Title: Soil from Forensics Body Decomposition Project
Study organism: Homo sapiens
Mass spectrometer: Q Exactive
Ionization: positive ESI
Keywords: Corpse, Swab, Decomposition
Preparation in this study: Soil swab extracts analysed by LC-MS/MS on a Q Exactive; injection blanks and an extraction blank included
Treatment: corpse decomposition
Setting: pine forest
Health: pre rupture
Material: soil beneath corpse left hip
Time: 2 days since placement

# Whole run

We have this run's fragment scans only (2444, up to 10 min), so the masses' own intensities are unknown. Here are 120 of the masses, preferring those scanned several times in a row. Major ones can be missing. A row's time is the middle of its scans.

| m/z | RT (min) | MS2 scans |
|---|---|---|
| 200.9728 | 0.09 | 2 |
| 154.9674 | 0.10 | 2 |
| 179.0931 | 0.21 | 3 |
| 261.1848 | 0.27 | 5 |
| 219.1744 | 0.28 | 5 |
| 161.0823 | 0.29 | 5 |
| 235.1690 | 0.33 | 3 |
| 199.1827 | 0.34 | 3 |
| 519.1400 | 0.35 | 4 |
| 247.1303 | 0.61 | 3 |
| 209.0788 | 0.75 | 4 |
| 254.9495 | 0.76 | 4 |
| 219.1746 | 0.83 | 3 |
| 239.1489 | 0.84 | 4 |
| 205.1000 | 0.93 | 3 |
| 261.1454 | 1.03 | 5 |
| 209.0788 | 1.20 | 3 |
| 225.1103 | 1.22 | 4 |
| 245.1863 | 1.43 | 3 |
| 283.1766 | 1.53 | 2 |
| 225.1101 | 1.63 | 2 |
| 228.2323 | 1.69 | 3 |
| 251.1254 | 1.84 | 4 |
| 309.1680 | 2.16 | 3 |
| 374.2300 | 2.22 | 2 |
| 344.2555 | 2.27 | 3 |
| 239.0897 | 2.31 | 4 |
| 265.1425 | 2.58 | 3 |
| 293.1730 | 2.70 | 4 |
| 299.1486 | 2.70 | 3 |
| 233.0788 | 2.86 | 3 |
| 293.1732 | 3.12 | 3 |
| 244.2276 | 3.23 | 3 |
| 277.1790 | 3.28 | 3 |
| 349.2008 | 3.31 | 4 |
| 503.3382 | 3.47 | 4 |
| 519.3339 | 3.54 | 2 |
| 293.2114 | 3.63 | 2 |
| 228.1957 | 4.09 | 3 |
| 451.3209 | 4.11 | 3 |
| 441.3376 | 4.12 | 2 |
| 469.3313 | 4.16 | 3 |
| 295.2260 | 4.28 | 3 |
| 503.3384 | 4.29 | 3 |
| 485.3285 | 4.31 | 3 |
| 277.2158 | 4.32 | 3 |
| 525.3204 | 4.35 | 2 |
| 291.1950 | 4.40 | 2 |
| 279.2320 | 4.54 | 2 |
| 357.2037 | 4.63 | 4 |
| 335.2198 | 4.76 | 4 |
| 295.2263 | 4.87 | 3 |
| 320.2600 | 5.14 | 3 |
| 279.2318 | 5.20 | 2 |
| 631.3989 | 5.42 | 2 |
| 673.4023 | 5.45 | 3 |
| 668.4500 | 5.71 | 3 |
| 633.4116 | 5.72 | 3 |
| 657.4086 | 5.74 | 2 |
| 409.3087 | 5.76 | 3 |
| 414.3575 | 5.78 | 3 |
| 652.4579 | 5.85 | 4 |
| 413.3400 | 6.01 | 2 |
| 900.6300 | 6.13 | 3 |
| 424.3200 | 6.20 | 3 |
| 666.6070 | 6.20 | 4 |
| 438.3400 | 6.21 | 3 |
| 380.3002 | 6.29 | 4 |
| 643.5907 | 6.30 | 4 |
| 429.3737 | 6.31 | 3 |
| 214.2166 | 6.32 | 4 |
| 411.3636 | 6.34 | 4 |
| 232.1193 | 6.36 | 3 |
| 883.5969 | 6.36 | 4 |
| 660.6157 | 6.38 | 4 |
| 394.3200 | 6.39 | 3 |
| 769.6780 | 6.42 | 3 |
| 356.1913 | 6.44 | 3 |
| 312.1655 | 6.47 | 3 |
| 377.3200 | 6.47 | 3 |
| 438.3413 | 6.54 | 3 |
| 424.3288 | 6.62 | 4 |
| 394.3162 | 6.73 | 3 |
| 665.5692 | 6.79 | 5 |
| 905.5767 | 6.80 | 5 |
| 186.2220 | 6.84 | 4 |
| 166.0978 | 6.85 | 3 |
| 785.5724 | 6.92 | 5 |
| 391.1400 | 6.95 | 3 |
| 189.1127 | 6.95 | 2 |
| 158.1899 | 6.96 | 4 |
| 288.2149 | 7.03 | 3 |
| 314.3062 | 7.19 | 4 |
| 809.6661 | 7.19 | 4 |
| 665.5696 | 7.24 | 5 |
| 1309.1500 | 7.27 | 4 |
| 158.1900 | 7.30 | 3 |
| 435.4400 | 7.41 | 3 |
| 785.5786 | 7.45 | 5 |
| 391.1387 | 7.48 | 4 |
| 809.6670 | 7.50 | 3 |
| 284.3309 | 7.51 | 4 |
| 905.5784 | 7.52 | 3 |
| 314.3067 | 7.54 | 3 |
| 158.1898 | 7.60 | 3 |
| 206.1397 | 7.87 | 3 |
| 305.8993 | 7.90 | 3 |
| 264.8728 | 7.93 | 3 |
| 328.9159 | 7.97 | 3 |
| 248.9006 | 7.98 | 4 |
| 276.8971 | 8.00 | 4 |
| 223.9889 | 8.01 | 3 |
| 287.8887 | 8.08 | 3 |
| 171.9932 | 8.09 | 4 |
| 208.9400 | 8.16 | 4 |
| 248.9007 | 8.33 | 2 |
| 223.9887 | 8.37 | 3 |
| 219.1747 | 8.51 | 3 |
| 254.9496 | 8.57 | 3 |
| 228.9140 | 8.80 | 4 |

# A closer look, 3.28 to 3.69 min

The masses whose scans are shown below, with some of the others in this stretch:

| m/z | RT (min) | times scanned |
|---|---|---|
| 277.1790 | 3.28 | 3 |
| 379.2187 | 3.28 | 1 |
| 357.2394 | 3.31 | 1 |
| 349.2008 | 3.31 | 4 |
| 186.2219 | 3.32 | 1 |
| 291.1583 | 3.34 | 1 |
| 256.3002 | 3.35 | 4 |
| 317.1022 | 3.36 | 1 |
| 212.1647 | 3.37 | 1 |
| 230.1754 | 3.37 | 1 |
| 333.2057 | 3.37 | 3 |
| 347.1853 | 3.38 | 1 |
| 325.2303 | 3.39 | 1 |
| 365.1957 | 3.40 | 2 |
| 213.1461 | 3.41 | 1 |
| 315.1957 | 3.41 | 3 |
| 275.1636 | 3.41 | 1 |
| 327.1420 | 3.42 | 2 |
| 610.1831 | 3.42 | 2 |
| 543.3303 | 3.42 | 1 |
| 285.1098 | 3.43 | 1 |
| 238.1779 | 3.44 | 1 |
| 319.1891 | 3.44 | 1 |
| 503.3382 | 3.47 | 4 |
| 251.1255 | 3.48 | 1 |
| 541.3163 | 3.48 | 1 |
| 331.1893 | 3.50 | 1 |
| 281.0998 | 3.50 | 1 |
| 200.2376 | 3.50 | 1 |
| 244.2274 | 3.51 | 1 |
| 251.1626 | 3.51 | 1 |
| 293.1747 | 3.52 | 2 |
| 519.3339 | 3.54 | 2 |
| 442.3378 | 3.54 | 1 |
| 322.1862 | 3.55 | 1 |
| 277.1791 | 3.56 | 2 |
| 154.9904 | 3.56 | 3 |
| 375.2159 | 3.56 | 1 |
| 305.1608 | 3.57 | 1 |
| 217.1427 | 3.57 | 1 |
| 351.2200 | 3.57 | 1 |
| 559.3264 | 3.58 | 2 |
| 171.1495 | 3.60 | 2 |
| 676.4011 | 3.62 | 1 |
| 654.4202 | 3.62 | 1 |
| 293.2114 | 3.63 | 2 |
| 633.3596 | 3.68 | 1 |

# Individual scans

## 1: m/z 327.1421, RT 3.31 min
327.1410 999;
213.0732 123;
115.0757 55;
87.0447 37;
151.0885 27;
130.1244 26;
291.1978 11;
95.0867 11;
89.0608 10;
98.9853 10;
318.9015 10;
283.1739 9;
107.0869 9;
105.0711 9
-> Low-mass fragments fit 95.0867 C7H11+, 89.0608 C4H9O2+, 87.0447 C4H7O2+.

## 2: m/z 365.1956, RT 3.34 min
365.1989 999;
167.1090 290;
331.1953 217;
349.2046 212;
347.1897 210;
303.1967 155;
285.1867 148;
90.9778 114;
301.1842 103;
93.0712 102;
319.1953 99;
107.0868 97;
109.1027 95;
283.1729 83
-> The ion is C20H29O6+. This scan alone may not settle the call.

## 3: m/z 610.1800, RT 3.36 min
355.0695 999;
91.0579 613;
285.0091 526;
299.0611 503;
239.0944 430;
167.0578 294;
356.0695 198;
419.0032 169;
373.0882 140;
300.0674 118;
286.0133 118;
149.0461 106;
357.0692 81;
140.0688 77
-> Likely siloxane background ion.

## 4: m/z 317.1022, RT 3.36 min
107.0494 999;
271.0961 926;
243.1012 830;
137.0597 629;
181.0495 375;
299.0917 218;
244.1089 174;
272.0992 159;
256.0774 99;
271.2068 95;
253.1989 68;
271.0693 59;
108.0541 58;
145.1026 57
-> Ion C17H17O6+, likely [M+H]+ of C17H16O6; structure open.
Structure candidates for C17H16O6 [M+H]+, most likely first:
  6-Methyl-7-O-methylaromadendrin, COc1cc2c(c(O)c1C)C(=O)C(O)C(c1ccc(O)cc1)O2, p=0.06
  COc1cc(OC)c2c(c1)OC(O)(Cc1ccc(O)cc1)C2=O (in silico), p=0.05
  UNII-2NV2ISC8M2, COc1cc(OC)c2c(c1)OC(c1ccc(O)cc1)C(O)C2=O, p=0.03
  not listed, p=0.86
Peak formulas, by exact mass:
  m/z 107.0494 C7H7O+
  m/z 137.0597 C8H9O2+ (C9H8O4 lost)
  m/z 181.0495 C9H9O4+ (C8H8O2 lost)
  m/z 243.1012 C15H15O3+ (C2H2O3 lost)
  m/z 244.1089 C15H16O3+•
  m/z 271.0961 C16H15O4+ (CH2O2 lost)
  m/z 299.0917 C17H15O5+ (H2O lost)

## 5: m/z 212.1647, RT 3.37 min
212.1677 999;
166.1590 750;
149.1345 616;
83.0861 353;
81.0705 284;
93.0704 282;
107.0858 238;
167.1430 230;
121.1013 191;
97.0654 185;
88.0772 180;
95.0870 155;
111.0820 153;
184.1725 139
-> Losses from the precursor: CH3NO to 167.1430, CH2O2 to 166.1590. Low-mass fragments fit 166.1590 C11H20N+, 107.0858 C8H11+, 97.0654 C6H9O+, 93.0704 C7H9+, 83.0861 C6H11+, 81.0705 C6H9+.

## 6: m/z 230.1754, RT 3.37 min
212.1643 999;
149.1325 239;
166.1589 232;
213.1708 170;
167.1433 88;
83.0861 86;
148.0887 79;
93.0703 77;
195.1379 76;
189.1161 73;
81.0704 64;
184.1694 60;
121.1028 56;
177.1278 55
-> Ion C12H24NO3+, likely [M+H]+ of C12H23NO3; structure open. Class: Fatty Acyls.
Structure candidates for C12H23NO3 [M+H]+, most likely first:
  12-amino-12-oxododecanoic acid, NC(=O)CCCCCCCCCCC(=O)O (in silico), p=0.21
  not listed, p=0.79
Peak formulas, by exact mass:
  m/z 81.0704 C6H9+ (C6H15NO3 lost)
  m/z 83.0861 C6H11+ (C6H13NO3 lost)
  m/z 93.0703 C7H9+
  m/z 149.1325 C11H17+
  m/z 166.1589 C11H20N+ (CH2O2 + H2O lost)
  m/z 167.1433 C11H19O+ (CH5NO2 lost)
  m/z 177.1278 C12H17O+ (2 H2O + NH3 lost)
  m/z 184.1694 C11H22NO+ (CH2O2 lost)
  m/z 195.1379 C12H19O2+ (H2O + NH3 lost)
  m/z 212.1643 C12H22NO2+ (H2O lost)

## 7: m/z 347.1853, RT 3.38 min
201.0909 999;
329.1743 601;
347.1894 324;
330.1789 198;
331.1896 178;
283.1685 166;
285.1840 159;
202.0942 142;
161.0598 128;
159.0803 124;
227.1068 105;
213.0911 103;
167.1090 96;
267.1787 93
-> Ion C20H27O5+, likely [M+H]+ of C20H26O5; structure open.
Structure candidates for C20H26O5 [M+H]+, most likely first:
  CC(O)(CO)c1ccc2c(c1)C(=O)CC1C(C)(C(=O)O)CCCC21C, p=0.44
  not listed, p=0.56
Peak formulas, by exact mass:
  m/z 159.0803 C11H11O+ (C9H16O4 lost)
  m/z 161.0598 C10H9O2+ (C10H18O3 lost)
  m/z 201.0909 C13H13O2+ (C7H14O3 lost)
  m/z 213.0911 C14H13O2+ (C6H14O3 lost)
  m/z 227.1068 C15H15O2+ (C5H12O3 lost)
  m/z 283.1685 C19H23O2+ (CH2O2 + H2O lost)
  m/z 285.1840 C19H25O2+ (CH2O3 lost)
  m/z 329.1743 C20H25O4+ (H2O lost)
  m/z 347.1894 precursor

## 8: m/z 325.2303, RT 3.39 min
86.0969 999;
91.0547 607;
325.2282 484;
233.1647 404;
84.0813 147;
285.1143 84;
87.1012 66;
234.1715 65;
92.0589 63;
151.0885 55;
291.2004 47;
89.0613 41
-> Likely Denatonium, CC[N+](CC)(CC(=O)Nc1c(C)cccc1C)Cc1ccccc1 (C21H29N2O, [M]+).
Structure candidates for C21H29N2O [M]+, most likely first:
  Denatonium, CC[N+](CC)(CC(=O)Nc1c(C)cccc1C)Cc1ccccc1, p=0.88
  not listed, p=0.12
Peak formulas, by exact mass:
  m/z 84.0813 C5H10N+
  m/z 86.0969 C5H12N+
  m/z 91.0547 C7H7+ benzyl/tropylium
  m/z 233.1647 C14H21N2O+ (C7H8 lost)
  m/z 325.2282 precursor

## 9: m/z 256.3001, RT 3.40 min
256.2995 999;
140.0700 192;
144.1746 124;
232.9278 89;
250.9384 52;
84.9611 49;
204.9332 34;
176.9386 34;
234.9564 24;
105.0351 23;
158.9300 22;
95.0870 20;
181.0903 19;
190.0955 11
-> Best ion formula, uncertain: C17H38N+. This scan alone may not settle the call.

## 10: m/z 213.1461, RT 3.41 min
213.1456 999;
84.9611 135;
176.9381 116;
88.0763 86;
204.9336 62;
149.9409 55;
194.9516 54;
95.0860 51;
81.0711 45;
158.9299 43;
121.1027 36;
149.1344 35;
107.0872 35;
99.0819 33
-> No annotation.

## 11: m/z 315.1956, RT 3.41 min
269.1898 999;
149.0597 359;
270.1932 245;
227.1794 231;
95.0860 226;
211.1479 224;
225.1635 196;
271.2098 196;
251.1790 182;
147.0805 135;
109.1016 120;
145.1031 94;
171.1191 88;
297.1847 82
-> The ion is C20H27O3+.
Peak formulas, by exact mass:
  m/z 95.0860 C7H11+
  m/z 109.1016 C8H13+
  m/z 147.0805 C10H11O+ (C10H16O2 lost)
  m/z 149.0597 C9H9O2+ (C11H18O lost)
  m/z 211.1479 C16H19+ (C4H8O3 lost)
  m/z 225.1635 C17H21+ (C3H6O3 lost)
  m/z 227.1794 C17H23+ (C3H4O3 lost)
  m/z 251.1790 C19H23+ (CH2O2 + H2O lost)
  m/z 269.1898 C19H25O+ (CH2O2 lost)
  m/z 297.1847 C20H25O2+ (H2O lost)

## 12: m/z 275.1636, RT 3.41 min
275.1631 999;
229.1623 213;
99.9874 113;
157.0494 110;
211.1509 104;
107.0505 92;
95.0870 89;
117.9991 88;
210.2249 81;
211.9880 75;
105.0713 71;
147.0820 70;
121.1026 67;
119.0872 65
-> The ion is C17H23O3+. This scan alone may not settle the call.

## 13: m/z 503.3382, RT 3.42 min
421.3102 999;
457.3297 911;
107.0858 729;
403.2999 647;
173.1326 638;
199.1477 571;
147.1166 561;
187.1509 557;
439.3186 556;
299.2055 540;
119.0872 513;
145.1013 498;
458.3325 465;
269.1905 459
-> The ion is C30H47O6+.
Peak formulas, by exact mass:
  m/z 107.0858 C8H11+
  m/z 145.1013 C11H13+
  m/z 147.1166 C11H15+
  m/z 173.1326 C13H17+
  m/z 199.1477 C15H19+
  m/z 269.1905 C19H25O+
  m/z 403.2999 C29H39O+
  m/z 421.3102 C29H41O2+
  m/z 439.3186 C29H43O3+ (CH2O2 + H2O lost)
  m/z 457.3297 C29H45O4+ (CH2O2 lost)

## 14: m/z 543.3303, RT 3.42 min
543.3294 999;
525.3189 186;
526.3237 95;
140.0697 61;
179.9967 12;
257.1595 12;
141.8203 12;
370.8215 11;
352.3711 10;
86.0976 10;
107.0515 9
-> Best ion formula, uncertain: C30H48NaO7+.
Structure candidates for C30H48O7 [M+Na]+, most likely first:
  Cucurbitacin IIb, CC(C)(O)CCC(=O)C(C)(O)C1C(O)CC2(C)C3CC=C4C(CC(O)C(O)C4(C)C)C3(C)C(=O)CC12C, p=0.32
  not listed, p=0.68
Peak formulas, by exact mass:
  m/z 525.3189 C30H46NaO6+ (H2O lost)
  m/z 543.3294 precursor

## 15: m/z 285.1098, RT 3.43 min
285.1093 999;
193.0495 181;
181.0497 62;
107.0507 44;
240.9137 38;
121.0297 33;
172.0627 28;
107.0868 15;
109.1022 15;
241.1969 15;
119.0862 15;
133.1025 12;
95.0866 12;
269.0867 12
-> Best ion formula, uncertain: C15H18NaO4+.
Peak formulas, by exact mass:
  m/z 95.0866 C7H11+ (C8H7NaO4 lost)
  m/z 107.0868 C8H11+ (C7H7NaO4 lost)
  m/z 109.1022 C8H13+ (C7H5NaO4 lost)
  m/z 119.0862 C9H11+ (C6H7NaO4 lost)
  m/z 181.0497 C9H9O4+ (C6H9Na lost)
  m/z 193.0495 C10H9O4+ (C5H9Na lost)
  m/z 285.1093 precursor

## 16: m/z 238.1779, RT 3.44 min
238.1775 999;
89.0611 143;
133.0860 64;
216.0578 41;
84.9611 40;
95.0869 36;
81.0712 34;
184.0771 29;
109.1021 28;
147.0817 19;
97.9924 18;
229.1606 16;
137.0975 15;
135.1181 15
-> The ion is C12H25NNaO2+. Another ion of the same compound would help confirm this.

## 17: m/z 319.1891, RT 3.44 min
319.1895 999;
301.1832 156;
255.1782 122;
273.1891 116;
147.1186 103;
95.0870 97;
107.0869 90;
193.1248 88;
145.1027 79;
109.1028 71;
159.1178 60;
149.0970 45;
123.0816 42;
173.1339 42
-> Best ion formula, uncertain: C19H27O4+. This scan alone may not settle the call.

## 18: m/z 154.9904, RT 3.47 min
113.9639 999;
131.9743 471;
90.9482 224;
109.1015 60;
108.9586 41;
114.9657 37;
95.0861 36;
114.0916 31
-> Likely iron adduct ion: FeC4H7N2O+.

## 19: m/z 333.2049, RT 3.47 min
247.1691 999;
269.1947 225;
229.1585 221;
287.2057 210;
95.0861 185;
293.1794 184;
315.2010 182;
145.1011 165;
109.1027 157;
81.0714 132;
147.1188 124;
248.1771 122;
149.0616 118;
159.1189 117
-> Low-mass fragments fit 145.1011 C11H13+, 95.0861 C7H11+.

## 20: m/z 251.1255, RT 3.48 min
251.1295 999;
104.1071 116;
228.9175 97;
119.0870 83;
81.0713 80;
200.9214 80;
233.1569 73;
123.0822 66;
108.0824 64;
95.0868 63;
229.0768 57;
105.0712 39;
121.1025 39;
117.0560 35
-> Low-mass fragments fit 104.1071 C5H14NO+. Often a marker: 104.1071 (choline); isomers are possible.

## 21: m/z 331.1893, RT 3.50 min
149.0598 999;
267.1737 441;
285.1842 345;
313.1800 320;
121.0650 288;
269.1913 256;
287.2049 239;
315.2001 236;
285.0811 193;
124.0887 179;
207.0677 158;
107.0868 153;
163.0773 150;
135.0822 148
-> Losses from the precursor: H2O to 313.1800, CH2O2 to 285.1842, CH2O2 + H2O to 267.1737.

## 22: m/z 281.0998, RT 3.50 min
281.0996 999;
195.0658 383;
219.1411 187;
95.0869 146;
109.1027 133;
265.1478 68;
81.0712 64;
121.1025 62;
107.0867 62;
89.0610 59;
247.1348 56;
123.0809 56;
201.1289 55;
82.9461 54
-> Low-mass fragments fit 123.0809 C8H11O+, 107.0867 C8H11+.

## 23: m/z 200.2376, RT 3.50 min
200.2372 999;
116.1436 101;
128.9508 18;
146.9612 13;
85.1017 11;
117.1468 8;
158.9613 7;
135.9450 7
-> The ion is C13H30N+.
Peak formulas, by exact mass:
  m/z 85.1017 C6H13+ (C7H17N lost)
  m/z 116.1436 C7H18N+ (C6H12 lost)
  m/z 200.2372 precursor

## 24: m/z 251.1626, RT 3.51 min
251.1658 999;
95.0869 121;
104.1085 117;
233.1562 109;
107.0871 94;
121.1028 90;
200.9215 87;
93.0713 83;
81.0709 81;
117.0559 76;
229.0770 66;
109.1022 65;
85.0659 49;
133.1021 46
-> Best ion formula, uncertain: C15H23O3+. This scan alone may not settle the call.

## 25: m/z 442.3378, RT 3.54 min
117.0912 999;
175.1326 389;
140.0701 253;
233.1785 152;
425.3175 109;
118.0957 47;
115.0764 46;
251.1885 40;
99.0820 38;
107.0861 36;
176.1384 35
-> The ion is C21H48NO8+.
Peak formulas, by exact mass:
  m/z 115.0764 C6H11O2+
  m/z 117.0912 C6H13O2+
  m/z 175.1326 C9H19O3+
  m/z 233.1785 C15H23NO+•

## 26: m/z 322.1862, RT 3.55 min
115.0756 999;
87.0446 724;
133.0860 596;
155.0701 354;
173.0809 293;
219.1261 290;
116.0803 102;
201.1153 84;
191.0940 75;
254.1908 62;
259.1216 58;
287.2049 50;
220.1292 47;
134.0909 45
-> Best ion formula, uncertain: C14H28NO7+. Another ion of the same compound would help confirm this.
Peak formulas, by exact mass:
  m/z 87.0446 C4H7O2+
  m/z 115.0756 C6H11O2+
  m/z 133.0860 C6H13O3+ (C8H15NO4 lost)
  m/z 155.0701 C8H11O3+
  m/z 173.0809 C8H13O4+ (C6H15NO3 lost)
  m/z 219.1261 C13H17NO2+•

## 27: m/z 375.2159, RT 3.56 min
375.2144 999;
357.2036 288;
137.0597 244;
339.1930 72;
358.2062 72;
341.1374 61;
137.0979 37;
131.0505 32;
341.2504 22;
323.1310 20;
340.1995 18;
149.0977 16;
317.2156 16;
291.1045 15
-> The ion is C20H32NaO5+. This scan alone may not settle the call.
Structure candidates for C20H32O5 [M+Na]+, most likely first:
  Thromboxane A2, CCCCCC(O)C=CC1OC2CC(O2)C1CC=CCCCC(=O)O, p=0.08
  15-keto Prostaglandin E1, CCCCCC(=O)C=CC1C(O)CC(=O)C1CCCCCCC(=O)O, p=0.05
  15-keto-PGF2alpha (LMFA03010026), CCCCCC(=O)C=CC1C(O)CC(O)C1CC=CCCCC(=O)O, p=0.04
  not listed, p=0.83
Peak formulas, by exact mass:
  m/z 137.0597 C8H9O2+
  m/z 357.2036 C20H30NaO4+ (H2O lost)
  m/z 375.2144 precursor

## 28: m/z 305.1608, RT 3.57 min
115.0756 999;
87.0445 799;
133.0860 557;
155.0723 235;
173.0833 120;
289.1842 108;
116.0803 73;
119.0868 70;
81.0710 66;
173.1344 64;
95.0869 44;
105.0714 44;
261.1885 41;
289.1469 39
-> [M+H]+ of C14H24O7; best candidate, uncertain: CCOC(=O)CC(C)OC(=O)CC(C)OC(=O)CC(C)O. This scan alone may not settle the call.
Structure candidates for C14H24O7 [M+H]+, most likely first:
  CCOC(=O)CC(C)OC(=O)CC(C)OC(=O)CC(C)O, p=0.50
  not listed, p=0.50
Peak formulas, by exact mass:
  m/z 81.0710 C6H9+
  m/z 87.0445 C4H7O2+
  m/z 115.0756 C6H11O2+ (C8H14O5 lost)
  m/z 119.0868 C9H11+
  m/z 133.0860 C6H13O3+ (C8H12O4 lost)

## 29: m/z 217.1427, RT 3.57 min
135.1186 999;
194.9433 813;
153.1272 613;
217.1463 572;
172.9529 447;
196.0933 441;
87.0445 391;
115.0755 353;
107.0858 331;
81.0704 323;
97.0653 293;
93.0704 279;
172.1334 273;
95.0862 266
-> The ion is C11H21O4+. This scan alone may not settle the call.

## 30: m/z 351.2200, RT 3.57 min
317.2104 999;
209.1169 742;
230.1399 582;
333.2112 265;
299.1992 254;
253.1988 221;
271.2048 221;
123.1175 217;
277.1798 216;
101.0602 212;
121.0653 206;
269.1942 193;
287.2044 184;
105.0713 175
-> Losses from the precursor: H2O to 333.2112, CH2O2 + H2O to 287.2044. Low-mass fragments fit 123.1175 C9H15+, 121.0653 C8H9O+, 101.0602 C5H9O2+.

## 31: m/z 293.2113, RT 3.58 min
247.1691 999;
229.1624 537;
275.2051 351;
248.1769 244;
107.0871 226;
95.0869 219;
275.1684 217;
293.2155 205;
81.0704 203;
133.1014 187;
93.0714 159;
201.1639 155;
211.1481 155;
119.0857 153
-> The ion is C18H29O3+.

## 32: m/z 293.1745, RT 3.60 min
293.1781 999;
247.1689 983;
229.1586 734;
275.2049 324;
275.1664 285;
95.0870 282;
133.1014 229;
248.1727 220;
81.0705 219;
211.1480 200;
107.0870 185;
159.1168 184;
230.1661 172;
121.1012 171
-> Losses from the precursor: CH2O2 to 247.1689, CH2O2 + H2O to 229.1586. Low-mass fragments fit 159.1168 C12H15+, 133.1014 C10H13+, 81.0705 C6H9+.

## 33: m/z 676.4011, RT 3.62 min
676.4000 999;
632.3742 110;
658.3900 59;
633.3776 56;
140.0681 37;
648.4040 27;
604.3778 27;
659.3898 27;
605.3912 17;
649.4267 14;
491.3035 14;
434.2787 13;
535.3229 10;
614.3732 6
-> Best ion formula, uncertain: C31H55N7NaO8+.
Peak formulas, by exact mass:
  m/z 604.3778 C28H51N7NaO6+ (C3H4O2 lost)
  m/z 605.3912 C30H54N4NaO7+ (CHN3O lost)
  m/z 648.4040 C30H55N7NaO7+ (CO lost)
  m/z 658.3900 C31H53N7NaO7+ (H2O lost)
  m/z 676.4000 precursor

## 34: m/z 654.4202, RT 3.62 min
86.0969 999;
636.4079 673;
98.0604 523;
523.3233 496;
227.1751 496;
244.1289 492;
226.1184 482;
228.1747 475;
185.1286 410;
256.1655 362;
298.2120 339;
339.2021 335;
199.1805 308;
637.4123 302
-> Best ion formula, uncertain: C31H56N7O8+.
Peak formulas, by exact mass:
  m/z 86.0969 C5H12N+
  m/z 98.0604 C5H8NO+
  m/z 185.1286 C9H17N2O2+
  m/z 199.1805 C11H23N2O+
  m/z 226.1184 C10H16N3O3+
  m/z 227.1751 C12H23N2O2+
  m/z 228.1747 C16H22N+
  m/z 244.1289 C10H18N3O4+
  m/z 256.1655 C12H22N3O3+
  m/z 298.2120 C15H28N3O3+
  m/z 523.3233 C25H43N6O6+ (C6H13NO2 lost)
  m/z 636.4079 C31H54N7O7+ (H2O lost)

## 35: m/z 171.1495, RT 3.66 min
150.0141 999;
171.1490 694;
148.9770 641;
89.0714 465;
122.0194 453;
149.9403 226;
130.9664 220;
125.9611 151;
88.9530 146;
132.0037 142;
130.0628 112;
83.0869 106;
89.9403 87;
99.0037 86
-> Best ion formula, uncertain: C9H19N2O+. The call may need more than this one scan. Some main peaks are unassigned, so the spectrum may be mixed.

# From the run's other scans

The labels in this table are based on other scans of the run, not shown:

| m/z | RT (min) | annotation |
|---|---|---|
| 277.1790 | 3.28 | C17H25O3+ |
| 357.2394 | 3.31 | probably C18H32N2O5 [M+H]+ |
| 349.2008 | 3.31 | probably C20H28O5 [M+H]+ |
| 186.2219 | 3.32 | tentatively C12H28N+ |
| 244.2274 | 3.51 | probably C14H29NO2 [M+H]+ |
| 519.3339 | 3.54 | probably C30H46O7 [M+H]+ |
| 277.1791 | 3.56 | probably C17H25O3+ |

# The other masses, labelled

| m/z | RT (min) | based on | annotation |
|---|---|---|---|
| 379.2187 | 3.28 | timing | probably [M+Na]+ of the molecule that gives 357.2394 (C18H32N2O5) |
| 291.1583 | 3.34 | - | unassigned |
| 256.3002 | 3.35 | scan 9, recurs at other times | tentatively C17H38N+ (perhaps background, or a peak's tail) |
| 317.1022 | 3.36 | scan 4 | probably C17H16O6 [M+H]+ |
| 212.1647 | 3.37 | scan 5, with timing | probably [M+H-H2O]+ of the molecule that gives 230.1754 (C12H23NO3) |
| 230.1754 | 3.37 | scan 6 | probably C12H23NO3 [M+H]+ |
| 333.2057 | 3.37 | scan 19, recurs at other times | unassigned (perhaps background, or a peak's tail) |
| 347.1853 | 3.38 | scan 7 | probably C20H26O5 [M+H]+ |
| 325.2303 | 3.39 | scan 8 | likely Denatonium, C21H29N2O [M]+, usually a lab contaminant |
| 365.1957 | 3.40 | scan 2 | probably C20H29O6+ |
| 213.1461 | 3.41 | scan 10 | unassigned |
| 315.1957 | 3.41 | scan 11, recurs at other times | C20H27O3+ (perhaps background, or a peak's tail) |
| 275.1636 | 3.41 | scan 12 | probably C17H23O3+ |
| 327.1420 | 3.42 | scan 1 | unassigned |
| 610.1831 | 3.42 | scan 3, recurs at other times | probably a siloxane background ion (perhaps background, or a peak's tail) |
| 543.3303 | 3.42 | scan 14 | tentatively C30H48NaO7+ |
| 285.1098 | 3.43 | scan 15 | tentatively C15H18NaO4+ |
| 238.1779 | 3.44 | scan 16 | probably C12H25NNaO2+ |
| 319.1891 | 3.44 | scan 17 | tentatively C19H27O4+ |
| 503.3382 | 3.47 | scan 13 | C30H47O6+ |
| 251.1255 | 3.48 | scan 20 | unassigned |
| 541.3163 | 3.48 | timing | probably [M+Na]+ of the molecule that gives 519.3339 (C30H46O7) |
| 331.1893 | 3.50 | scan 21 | unassigned |
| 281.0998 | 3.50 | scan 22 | unassigned |
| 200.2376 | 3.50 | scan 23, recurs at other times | C13H30N+ (perhaps background, or a peak's tail) |
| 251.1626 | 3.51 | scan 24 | tentatively C15H23O3+ |
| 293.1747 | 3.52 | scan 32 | unassigned |
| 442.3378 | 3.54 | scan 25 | C21H48NO8+ |
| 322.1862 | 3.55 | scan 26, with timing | probably [M+NH4]+ of the molecule that gives 305.1608 (tentatively CCOC(=O)CC(C)OC(=O)CC(C)OC(=O)CC(C)O), usually a lab contaminant |
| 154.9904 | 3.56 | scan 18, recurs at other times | probably an iron adduct ion (perhaps background, or a peak's tail) |
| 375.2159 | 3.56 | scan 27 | probably C20H32NaO5+ |
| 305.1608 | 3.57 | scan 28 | tentatively CCOC(=O)CC(C)OC(=O)CC(C)OC(=O)CC(C)O, C14H24O7 [M+H]+, usually a lab contaminant |
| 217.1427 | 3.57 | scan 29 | probably C11H21O4+ |
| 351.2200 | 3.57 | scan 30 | unassigned |
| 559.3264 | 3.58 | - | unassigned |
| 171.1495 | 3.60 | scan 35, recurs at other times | tentatively C9H19N2O+ (the spectrum may be mixed) (perhaps background, or a peak's tail) |
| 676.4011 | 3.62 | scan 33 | tentatively C31H55N7NaO8+ |
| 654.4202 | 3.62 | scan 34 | tentatively C31H56N7O8+ |
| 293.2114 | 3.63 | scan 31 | probably C18H29O3+ |
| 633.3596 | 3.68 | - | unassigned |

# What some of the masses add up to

- At 3.31 min, 2 masses probably come from one molecule, C18H32N2O5: 357.2394 [M+H]+ and 379.2187 [M+Na]+.
- At 3.37 min, 2 masses probably come from one molecule, C12H23NO3: 230.1754 [M+H]+ and 212.1647 [M+H-H2O]+.
- At 3.54 min, 2 masses probably come from one molecule, C30H46O7: 519.3339 [M+H]+ and 541.3163 [M+Na]+.
- At 3.57 min, 2 masses probably come from one molecule, tentatively CCOC(=O)CC(C)OC(=O)CC(C)OC(=O)CC(C)O (C14H24O7), usually a lab contaminant: 305.1608 [M+H]+ and 322.1862 [M+NH4]+.